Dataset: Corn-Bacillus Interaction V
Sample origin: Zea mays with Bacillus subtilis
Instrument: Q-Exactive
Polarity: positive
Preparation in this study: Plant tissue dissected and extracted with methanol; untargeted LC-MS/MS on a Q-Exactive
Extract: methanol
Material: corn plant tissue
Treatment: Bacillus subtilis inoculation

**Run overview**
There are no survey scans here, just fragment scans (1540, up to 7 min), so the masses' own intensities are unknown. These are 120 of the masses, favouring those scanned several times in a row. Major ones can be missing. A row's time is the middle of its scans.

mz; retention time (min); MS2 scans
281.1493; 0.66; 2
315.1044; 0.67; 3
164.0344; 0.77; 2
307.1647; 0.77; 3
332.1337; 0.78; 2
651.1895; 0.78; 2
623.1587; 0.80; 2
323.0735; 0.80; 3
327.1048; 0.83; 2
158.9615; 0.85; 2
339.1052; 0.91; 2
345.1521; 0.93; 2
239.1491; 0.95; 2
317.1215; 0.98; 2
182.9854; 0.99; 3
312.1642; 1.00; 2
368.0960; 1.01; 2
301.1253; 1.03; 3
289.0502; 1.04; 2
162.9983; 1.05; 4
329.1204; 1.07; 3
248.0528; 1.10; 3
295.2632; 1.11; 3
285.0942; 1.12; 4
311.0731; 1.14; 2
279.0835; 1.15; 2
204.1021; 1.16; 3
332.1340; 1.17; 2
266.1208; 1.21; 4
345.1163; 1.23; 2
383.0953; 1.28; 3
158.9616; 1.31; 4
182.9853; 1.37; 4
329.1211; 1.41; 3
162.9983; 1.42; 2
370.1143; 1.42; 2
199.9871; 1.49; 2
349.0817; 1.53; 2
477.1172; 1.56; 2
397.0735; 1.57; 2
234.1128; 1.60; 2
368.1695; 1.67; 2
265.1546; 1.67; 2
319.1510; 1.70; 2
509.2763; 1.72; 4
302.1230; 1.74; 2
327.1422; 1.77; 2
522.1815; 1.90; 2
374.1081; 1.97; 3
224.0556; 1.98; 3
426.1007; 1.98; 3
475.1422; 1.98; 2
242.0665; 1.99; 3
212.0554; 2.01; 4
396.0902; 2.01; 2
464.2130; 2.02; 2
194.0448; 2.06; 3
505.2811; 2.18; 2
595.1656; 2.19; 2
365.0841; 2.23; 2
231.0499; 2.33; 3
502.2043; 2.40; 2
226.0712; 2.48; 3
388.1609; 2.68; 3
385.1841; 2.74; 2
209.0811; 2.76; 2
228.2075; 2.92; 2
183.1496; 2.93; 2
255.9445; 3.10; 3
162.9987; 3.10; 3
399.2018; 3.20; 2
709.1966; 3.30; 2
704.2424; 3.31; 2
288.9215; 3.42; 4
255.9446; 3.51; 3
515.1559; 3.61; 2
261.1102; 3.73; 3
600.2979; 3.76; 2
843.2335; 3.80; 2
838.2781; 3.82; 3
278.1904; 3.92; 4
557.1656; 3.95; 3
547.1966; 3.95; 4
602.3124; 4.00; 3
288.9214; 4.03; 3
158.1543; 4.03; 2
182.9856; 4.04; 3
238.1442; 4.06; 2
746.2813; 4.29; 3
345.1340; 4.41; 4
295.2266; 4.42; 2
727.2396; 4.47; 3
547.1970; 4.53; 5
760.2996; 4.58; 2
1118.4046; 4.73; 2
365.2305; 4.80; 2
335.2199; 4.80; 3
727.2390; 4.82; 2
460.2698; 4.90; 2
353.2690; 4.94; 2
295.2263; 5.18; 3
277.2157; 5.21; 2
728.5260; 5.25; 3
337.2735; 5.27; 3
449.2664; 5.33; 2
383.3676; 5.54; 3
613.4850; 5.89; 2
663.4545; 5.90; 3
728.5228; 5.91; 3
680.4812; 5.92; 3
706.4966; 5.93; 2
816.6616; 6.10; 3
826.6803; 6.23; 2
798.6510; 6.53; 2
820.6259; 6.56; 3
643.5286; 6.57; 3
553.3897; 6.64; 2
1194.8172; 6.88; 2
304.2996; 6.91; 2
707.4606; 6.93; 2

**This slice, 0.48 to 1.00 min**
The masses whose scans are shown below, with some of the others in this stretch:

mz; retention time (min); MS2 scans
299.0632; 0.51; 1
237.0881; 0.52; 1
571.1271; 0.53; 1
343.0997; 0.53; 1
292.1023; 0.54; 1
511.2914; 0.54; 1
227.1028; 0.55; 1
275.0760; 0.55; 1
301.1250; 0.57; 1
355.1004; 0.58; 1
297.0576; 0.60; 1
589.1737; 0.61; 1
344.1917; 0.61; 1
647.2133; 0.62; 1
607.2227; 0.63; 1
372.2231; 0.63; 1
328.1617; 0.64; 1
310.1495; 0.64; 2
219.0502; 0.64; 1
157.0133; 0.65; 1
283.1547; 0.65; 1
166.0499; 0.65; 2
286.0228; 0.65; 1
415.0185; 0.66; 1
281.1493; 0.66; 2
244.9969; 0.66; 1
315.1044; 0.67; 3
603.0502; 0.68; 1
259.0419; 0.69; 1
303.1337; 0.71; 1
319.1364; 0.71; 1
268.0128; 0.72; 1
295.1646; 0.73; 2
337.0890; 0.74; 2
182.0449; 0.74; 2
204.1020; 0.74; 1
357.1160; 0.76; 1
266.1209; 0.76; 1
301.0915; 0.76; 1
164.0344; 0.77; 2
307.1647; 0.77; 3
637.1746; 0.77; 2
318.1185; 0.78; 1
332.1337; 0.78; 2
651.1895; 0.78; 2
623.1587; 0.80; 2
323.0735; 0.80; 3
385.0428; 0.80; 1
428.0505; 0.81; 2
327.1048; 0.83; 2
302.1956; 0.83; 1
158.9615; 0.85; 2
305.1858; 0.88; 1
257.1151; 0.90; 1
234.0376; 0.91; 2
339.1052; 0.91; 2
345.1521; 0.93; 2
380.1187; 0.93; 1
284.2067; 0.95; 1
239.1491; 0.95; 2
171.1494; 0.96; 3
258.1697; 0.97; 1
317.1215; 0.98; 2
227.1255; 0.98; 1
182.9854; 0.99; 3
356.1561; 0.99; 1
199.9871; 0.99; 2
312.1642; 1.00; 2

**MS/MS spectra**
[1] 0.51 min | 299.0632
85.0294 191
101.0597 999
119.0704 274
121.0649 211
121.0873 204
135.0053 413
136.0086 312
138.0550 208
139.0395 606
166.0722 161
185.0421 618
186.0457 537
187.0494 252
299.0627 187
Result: By mass alone: 139.0395 C7H7O3+, 138.0550 C7H8NO2+, 121.0649 C8H9O+, 119.0704 C5H11O3+, 101.0597 C5H9O2+.

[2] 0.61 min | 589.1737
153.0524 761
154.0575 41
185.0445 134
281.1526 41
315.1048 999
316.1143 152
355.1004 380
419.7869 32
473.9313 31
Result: Formula candidates: C23H34NaO16+, score 0.51. If right, neutral C23H34O16, [M+Na]+. If C23H34NaO16+: fragment formulas: 355.1004 C14H20NaO9+, 315.1048 C12H20NaO8+, 185.0445 C8H9O5+, 153.0524 C6H10NaO3+.

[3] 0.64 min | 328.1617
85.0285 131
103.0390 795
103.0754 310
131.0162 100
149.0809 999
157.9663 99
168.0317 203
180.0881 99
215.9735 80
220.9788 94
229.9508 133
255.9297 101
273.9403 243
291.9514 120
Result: By mass alone: 103.0754 C5H11O2+, 103.0390 C4H7O3+, 85.0285 C4H5O2+.

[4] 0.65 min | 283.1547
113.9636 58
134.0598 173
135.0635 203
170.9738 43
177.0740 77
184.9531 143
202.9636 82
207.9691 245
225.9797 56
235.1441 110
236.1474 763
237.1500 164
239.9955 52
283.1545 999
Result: Best ion formula, uncertain: C15H23O5+. A better scan would help confirm this.

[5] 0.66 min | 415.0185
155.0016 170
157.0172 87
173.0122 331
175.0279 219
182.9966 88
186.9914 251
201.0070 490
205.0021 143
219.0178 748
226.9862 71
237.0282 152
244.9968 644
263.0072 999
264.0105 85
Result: Reads as metal adduct ion. Confidence 0.69.

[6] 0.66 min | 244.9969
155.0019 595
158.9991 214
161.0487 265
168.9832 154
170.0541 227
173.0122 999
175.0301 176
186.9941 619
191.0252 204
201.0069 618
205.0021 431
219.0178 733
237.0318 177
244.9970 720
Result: Reads as metal adduct ion. Confidence 0.51.

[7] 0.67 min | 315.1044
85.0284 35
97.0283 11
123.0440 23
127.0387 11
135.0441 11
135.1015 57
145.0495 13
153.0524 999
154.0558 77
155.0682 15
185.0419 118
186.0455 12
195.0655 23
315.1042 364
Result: Best ion formula, uncertain: C12H20NaO8+. A better scan would help confirm this. Confidence 0.69.
Peak assignments: m/z 135.1015 C6H15O3+ loss of C6H5NaO5 | m/z 153.0524 C6H10NaO3+ loss of C6H10O5 | m/z 185.0419 C6H10NaO5+ loss of C6H10O3 | m/z 315.1042 C12H20NaO8+ precursor

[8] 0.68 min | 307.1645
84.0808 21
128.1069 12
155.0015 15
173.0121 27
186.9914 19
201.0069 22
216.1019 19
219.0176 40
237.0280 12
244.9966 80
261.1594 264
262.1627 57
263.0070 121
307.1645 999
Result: Likely calcium adduct ion: CaC10H27N4O4+. Confidence 0.60.

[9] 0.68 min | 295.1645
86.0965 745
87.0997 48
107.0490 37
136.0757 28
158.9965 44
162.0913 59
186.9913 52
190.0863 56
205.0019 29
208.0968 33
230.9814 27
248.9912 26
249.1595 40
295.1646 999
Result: Formula candidates: C15H23N2O4+, score 0.37. By mass alone: 107.0490 C7H7O+, 86.0965 C5H12N+.

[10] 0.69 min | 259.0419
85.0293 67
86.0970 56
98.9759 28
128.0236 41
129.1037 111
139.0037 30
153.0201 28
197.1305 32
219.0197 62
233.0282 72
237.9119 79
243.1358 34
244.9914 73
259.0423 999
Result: Unknown.

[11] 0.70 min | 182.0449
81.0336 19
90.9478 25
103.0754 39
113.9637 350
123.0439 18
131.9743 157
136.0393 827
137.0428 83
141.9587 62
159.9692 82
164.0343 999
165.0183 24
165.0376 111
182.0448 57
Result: [M+H]+ of C8H7NO4; probably DIBOA, O=C1C(O)Oc2ccccc2N1O or a near isomer. Confidence 0.76.
Peak assignments: m/z 136.0393 C7H6NO2+ loss of CH2O2 | m/z 164.0343 C8H6NO3+ loss of H2O | m/z 182.0448 C8H8NO4+ precursor
Possible structures for C8H7NO4 [M+H]+ (probability): 47% DIBOA, O=C1C(O)Oc2ccccc2N1O | 4% O=C1Nc2ccc(O)cc2OC1O | 49% not listed

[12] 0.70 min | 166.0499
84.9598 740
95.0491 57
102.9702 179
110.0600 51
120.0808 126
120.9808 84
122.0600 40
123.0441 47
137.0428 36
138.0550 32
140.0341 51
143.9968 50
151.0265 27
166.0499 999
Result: Likely calcium adduct ion: CaC2H12N3O3+. Confidence 0.59.

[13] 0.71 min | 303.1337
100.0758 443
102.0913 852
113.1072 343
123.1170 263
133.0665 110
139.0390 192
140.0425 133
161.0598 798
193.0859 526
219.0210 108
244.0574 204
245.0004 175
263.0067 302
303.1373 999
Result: Formula candidates: C16H19N2O4+, score 0.38. By mass alone: 139.0390 C7H7O3+, 123.1170 C9H15+, 113.1072 C6H13N2+, 102.0913 C5H12NO+, 100.0758 C5H10NO+.

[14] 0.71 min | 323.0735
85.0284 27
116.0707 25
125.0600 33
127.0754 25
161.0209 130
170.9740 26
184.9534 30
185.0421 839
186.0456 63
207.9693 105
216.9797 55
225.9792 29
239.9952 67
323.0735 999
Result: Likely formula C13H16O8 ([M+Na]+, ion C13H16NaO8+). Confidence 0.73.
Peak assignments: m/z 161.0209 C7H6NaO3+ loss of C6H10O5 | m/z 185.0421 C6H10NaO5+ loss of C7H6O3 | m/z 323.0735 C13H16NaO8+ precursor

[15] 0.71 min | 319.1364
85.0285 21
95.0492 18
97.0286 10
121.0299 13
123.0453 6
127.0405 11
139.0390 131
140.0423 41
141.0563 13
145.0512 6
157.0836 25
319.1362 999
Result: Likely formula C12H24O8 ([M+Na]+, ion C12H24NaO8+). Confidence 0.88.
Peak assignments: m/z 85.0285 C4H5O2+ | m/z 95.0492 C6H7O+ | m/z 97.0286 C5H5O2+ | m/z 139.0390 C7H7O3+ | m/z 157.0836 C6H14NaO3+ loss of C6H10O5 | m/z 319.1362 C12H24NaO8+ precursor

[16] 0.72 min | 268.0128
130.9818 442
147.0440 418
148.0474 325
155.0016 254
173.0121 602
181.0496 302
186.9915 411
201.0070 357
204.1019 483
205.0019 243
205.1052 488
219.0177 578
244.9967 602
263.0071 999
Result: No confident match or formula.

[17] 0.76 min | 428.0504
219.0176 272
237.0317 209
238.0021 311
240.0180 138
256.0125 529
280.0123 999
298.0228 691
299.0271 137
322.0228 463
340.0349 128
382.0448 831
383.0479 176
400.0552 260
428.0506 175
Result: Reads as metal adduct ion. Confidence 0.63.

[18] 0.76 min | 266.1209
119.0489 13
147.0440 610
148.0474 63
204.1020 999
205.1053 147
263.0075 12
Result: Likely formula C14H20NO2S ([M]+, ion C14H20NO2S+). Confidence 0.87.
Peak assignments: m/z 147.0440 C9H7O2+ loss of C5H13NS | m/z 204.1020 C12H14NO2+ loss of C2H6S
Possible structures for C14H20NO2S [M]+ (probability): 24% C[S+](C)CCCNC(=O)C=Cc1ccc(O)cc1 (in silico) | 76% not listed

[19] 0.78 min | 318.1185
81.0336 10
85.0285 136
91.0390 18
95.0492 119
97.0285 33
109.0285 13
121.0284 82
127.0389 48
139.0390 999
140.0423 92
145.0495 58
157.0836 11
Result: Comes out with scan 14, and the two masses fit one molecule, C13H16O8, as [M+Na]+ there and [M+NH4]+ here. [M+NH4]+ of C13H16O8; a weak lead is Benzoic acid + 1O, O-Hex, O=C(O)c1ccc(OC2OC(CO)C(O)C(O)C2O)cc1 or something close to it. Confidence 0.62.
Peak assignments: m/z 85.0285 C4H5O2+ | m/z 95.0492 C6H7O+ | m/z 121.0284 C7H5O2+ loss of C6H15NO6 | m/z 127.0389 C6H7O3+ loss of C7H13NO5 | m/z 139.0390 C7H7O3+ loss of C6H13NO5 | m/z 145.0495 C6H9O4+ loss of C7H11NO4
Possible structures for C13H16O8 [M+NH4]+ (probability): 14% Benzoic acid + 1O, O-Hex, O=C(O)c1ccc(OC2OC(CO)C(O)C(O)C2O)cc1 | 4% glucosyl salicylate, O=C(OC1OC(CO)C(O)C(O)C1O)c1ccccc1O | 4% 1-(4-Hydroxybenzoyl)glucose, O=C(OC1OC(CO)C(O)C(O)C1O)c1ccc(O)cc1 | 78% not listed

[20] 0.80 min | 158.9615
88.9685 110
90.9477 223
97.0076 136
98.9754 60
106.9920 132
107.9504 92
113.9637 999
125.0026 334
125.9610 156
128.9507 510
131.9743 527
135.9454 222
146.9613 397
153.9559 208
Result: Reads as salt cluster ion. Confidence 0.80.

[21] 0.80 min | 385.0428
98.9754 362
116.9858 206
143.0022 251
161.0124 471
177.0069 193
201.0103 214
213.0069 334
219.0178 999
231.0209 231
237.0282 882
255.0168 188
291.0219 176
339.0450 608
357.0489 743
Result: Reads as metal adduct ion. Confidence 0.56.

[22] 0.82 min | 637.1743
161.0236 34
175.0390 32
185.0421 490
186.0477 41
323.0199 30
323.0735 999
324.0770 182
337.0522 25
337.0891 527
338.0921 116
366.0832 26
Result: Likely formula C27H34O16 ([M+Na]+, ion C27H34NaO16+). Confidence 0.83.
Peak assignments: m/z 185.0421 C6H10NaO5+ | m/z 323.0735 C13H16NaO8+ | m/z 337.0891 C14H18NaO8+

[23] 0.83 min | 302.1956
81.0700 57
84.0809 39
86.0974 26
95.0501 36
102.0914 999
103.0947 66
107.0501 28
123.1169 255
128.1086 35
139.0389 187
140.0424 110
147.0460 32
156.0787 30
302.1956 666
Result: [M+H]+ of C15H27NO5; best candidate, uncertain: CC1(C)CC(OC(=O)CCC(=O)O)CC(C)(C)N1CCO. Confidence 0.63.
Peak assignments: m/z 81.0700 C6H9+ | m/z 102.0914 C5H12NO+ | m/z 123.1169 C9H15+ loss of C6H13NO5 | m/z 139.0389 C7H7O3+ | m/z 302.1956 C15H28NO5+ precursor
Possible structures for C15H27NO5 [M+H]+ (probability): 63% CC1(C)CC(OC(=O)CCC(=O)O)CC(C)(C)N1CCO | 5% CC1(C)CC(O)CC(C)(C)N1CCOC(=O)CCC(=O)O | 4% CCON1C(C)(C)CC(OC(=O)CCC(=O)O)CC1(C)C | 3% CC(O)N1C(C)(C)CC(OC(=O)CCC(=O)O)CC1(C)C | 25% not listed

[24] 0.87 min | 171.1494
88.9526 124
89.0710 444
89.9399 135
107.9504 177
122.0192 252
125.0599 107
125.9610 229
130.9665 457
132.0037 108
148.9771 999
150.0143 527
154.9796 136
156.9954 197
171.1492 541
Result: Best ion formula, uncertain: C9H19N2O+. A better scan would help confirm this. Some main peaks are unassigned, so the spectrum may be mixed.

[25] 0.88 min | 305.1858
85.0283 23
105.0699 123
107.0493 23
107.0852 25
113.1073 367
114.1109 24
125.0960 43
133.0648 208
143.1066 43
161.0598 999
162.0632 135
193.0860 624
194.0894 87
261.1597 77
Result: Formula candidates: C17H25N2O3+, score 0.88. If right, neutral C17H24N2O3, [M+H]+. If C17H25N2O3+: fragments: 261.1597 C15H21N2O2+, 193.0860 C11H13O3+, 161.0598 C10H9O2+, 143.1066 C8H15O2+, 133.0648 C9H9O+, 125.0960 C8H13O+, 113.1073 C6H13N2+, 105.0699 C8H9+.

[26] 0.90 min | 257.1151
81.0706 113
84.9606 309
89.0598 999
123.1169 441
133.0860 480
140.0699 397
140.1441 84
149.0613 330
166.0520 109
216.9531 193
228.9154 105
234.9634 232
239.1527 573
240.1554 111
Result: Losses from the precursor: C3H9NO2 to 166.0520. By mass alone: 140.1441 C9H18N+, 133.0860 C6H13O3+, 123.1169 C9H15+, 89.0598 C4H9O2+, 81.0706 C6H9+.

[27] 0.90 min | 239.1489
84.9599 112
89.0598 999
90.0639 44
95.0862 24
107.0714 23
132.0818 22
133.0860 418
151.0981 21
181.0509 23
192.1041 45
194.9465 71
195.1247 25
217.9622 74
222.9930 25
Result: [M+H]+ of C10H22O6, probably pentaethylene glycol, OCCOCCOCCOCCOCCO. Confidence 0.83. Likely class: Organooxygen compounds.
Peak assignments: m/z 89.0598 C4H9O2+ loss of C6H14O4 | m/z 133.0860 C6H13O3+ loss of C4H10O3
Possible structures for C10H22O6 [M+H]+ (probability): 83% pentaethylene glycol, OCCOCCOCCOCCOCCO | 17% not listed

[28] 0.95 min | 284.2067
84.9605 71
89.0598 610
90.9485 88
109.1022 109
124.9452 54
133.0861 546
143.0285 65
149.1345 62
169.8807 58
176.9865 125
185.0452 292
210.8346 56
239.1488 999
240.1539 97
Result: Likely formula C12H26O6 ([M+NH4]+, ion C12H30NO6+). Confidence 0.86. Likely class: Organooxygen compounds. A better scan would help confirm this.
Peak assignments: m/z 89.0598 C4H9O2+ | m/z 109.1022 C8H13+ | m/z 133.0861 C6H13O3+ | m/z 239.1488 C10H23O6+ loss of C2H7N
Possible structures for C12H26O6 [M+NH4]+ (probability): 49% 3,6,9,12,15-Pentaoxaheptadecan-1-ol, CCOCCOCCOCCOCCOCCO | 51% not listed

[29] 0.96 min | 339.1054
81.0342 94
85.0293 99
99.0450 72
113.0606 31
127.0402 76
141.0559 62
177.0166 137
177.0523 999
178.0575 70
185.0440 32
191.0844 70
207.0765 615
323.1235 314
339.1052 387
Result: Best ion formula, uncertain: C14H20NaO8+. Another ion of the same compound would help confirm this. Confidence 0.87.
Peak assignments: m/z 81.0342 C5H5O+ | m/z 85.0293 C4H5O2+ | m/z 99.0450 C5H7O2+ | m/z 177.0166 C7H6NaO4+ loss of C7H14O4 | m/z 177.0523 C8H10NaO3+ loss of C6H10O5 | m/z 339.1052 C14H20NaO8+ precursor

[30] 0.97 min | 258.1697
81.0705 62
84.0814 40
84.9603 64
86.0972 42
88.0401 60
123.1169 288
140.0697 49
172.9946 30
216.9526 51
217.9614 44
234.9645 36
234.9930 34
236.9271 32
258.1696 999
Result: The ion is C13H24NO4+. A better scan would help confirm this. Confidence 0.97.
Peak assignments: m/z 81.0705 C6H9+ loss of C7H15NO4 | m/z 123.1169 C9H15+ loss of C4H9NO4 | m/z 258.1696 C13H24NO4+ precursor

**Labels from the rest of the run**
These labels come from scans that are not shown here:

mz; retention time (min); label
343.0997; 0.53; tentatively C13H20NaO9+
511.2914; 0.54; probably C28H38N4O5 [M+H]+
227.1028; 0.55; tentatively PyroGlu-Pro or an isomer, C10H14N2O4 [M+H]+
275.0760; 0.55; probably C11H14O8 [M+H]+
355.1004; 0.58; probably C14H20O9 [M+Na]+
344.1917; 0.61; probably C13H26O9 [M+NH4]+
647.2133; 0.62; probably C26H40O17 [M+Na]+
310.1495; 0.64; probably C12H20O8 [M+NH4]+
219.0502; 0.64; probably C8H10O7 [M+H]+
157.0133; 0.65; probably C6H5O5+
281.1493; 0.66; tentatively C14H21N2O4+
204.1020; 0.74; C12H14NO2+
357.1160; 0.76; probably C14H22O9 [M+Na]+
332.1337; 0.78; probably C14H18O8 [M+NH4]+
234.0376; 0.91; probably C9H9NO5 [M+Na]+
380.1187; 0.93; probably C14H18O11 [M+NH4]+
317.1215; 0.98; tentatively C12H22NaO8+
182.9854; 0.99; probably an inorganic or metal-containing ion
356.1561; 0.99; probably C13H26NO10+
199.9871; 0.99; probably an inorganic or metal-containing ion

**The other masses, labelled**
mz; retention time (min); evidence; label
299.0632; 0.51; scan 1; unknown
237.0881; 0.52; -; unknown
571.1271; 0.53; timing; probably [2M+Na]+ of the molecule that gives 275.0760 (C11H14O8)
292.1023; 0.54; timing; probably [M+NH4]+ of the molecule that gives 275.0760 (C11H14O8)
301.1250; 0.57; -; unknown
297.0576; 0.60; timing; probably [M+Na]+ of the molecule that gives 275.0760 (C11H14O8)
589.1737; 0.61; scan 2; unknown
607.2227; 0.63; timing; probably [2M+Na]+ of the molecule that gives 310.1495 (C12H20O8)
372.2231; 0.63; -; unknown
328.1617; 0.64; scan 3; unknown
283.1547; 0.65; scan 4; tentatively C15H23O5+
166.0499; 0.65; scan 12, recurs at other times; probably a calcium adduct ion (perhaps background, or a peak's tail)
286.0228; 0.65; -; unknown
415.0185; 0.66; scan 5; probably a metal adduct ion
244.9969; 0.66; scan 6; probably a metal adduct ion
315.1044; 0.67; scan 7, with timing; probably [M+Na]+ of the molecule that gives 310.1495 (C12H20O8)
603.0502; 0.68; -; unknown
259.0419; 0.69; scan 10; unknown
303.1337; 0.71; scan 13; unknown
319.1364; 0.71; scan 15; probably C12H24O8 [M+Na]+
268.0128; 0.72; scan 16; unknown
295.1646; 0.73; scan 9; unknown
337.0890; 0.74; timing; probably [M+Na]+ of the molecule that gives 332.1337 (C14H18O8)
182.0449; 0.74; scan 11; likely DIBOA or an isomer, C8H7NO4 [M+H]+
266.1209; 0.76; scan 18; probably C14H20NO2S [M]+
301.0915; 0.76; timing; probably [M+H]+ of the molecule that gives 318.1185 (tentatively Benzoic acid + 1O, O-Hex or an isomer)
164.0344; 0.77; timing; probably [M+H-H2O]+ of the molecule that gives 182.0449 (likely DIBOA or an isomer)
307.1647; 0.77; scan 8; probably a calcium adduct ion
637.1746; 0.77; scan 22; probably C27H34O16 [M+Na]+
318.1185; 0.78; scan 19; tentatively Benzoic acid + 1O, O-Hex or an isomer, C13H16O8 [M+NH4]+
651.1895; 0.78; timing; probably [2M+Na]+ of the molecule that gives 332.1337 (C14H18O8)
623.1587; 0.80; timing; probably [2M+Na]+ of the molecule that gives 318.1185 (tentatively Benzoic acid + 1O, O-Hex or an isomer)
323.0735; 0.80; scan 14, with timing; probably [M+Na]+ of the molecule that gives 318.1185 (tentatively Benzoic acid + 1O, O-Hex or an isomer)
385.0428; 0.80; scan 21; probably a metal adduct ion
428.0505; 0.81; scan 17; probably a metal adduct ion
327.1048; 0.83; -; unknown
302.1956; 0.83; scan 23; tentatively CC1(C)CC(OC(=O)CCC(=O)O)CC(C)(C)N1CCO, C15H27NO5 [M+H]+, usually a lab contaminant
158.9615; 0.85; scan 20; probably a salt cluster ion
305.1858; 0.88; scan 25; unknown
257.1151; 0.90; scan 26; unknown
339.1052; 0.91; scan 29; tentatively C14H20NaO8+
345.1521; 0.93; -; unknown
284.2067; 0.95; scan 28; probably C12H26O6 [M+NH4]+
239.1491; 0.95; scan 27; likely pentaethylene glycol, C10H22O6 [M+H]+, usually a lab contaminant
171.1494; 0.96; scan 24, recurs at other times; tentatively C9H19N2O+ (the spectrum may be mixed) (perhaps background, or a peak's tail)
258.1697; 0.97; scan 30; probably C13H24NO4+
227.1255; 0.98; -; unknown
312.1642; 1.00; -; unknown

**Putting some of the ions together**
- At 0.55 min, 4 masses probably come from one molecule, C11H14O8: 275.0760 [M+H]+, 297.0576 [M+Na]+, 292.1023 [M+NH4]+ and 571.1271 [2M+Na]+.
- At 0.64 min, 3 masses probably come from one molecule, C12H20O8: 310.1495 [M+NH4]+, 315.1044 [M+Na]+ and 607.2227 [2M+Na]+.
- At 0.74 min, 2 masses probably come from one molecule, likely DIBOA or an isomer (C8H7NO4): 182.0449 [M+H]+ and 164.0344 [M+H-H2O]+.
- At 0.78 min, 4 masses probably come from one molecule, tentatively Benzoic acid + 1O, O-Hex or an isomer (C13H16O8): 318.1185 [M+NH4]+, 301.0915 [M+H]+, 323.0735 [M+Na]+ and 623.1587 [2M+Na]+.
- At 0.78 min, 3 masses probably come from one molecule, C14H18O8: 332.1337 [M+NH4]+, 337.0890 [M+Na]+ and 651.1895 [2M+Na]+.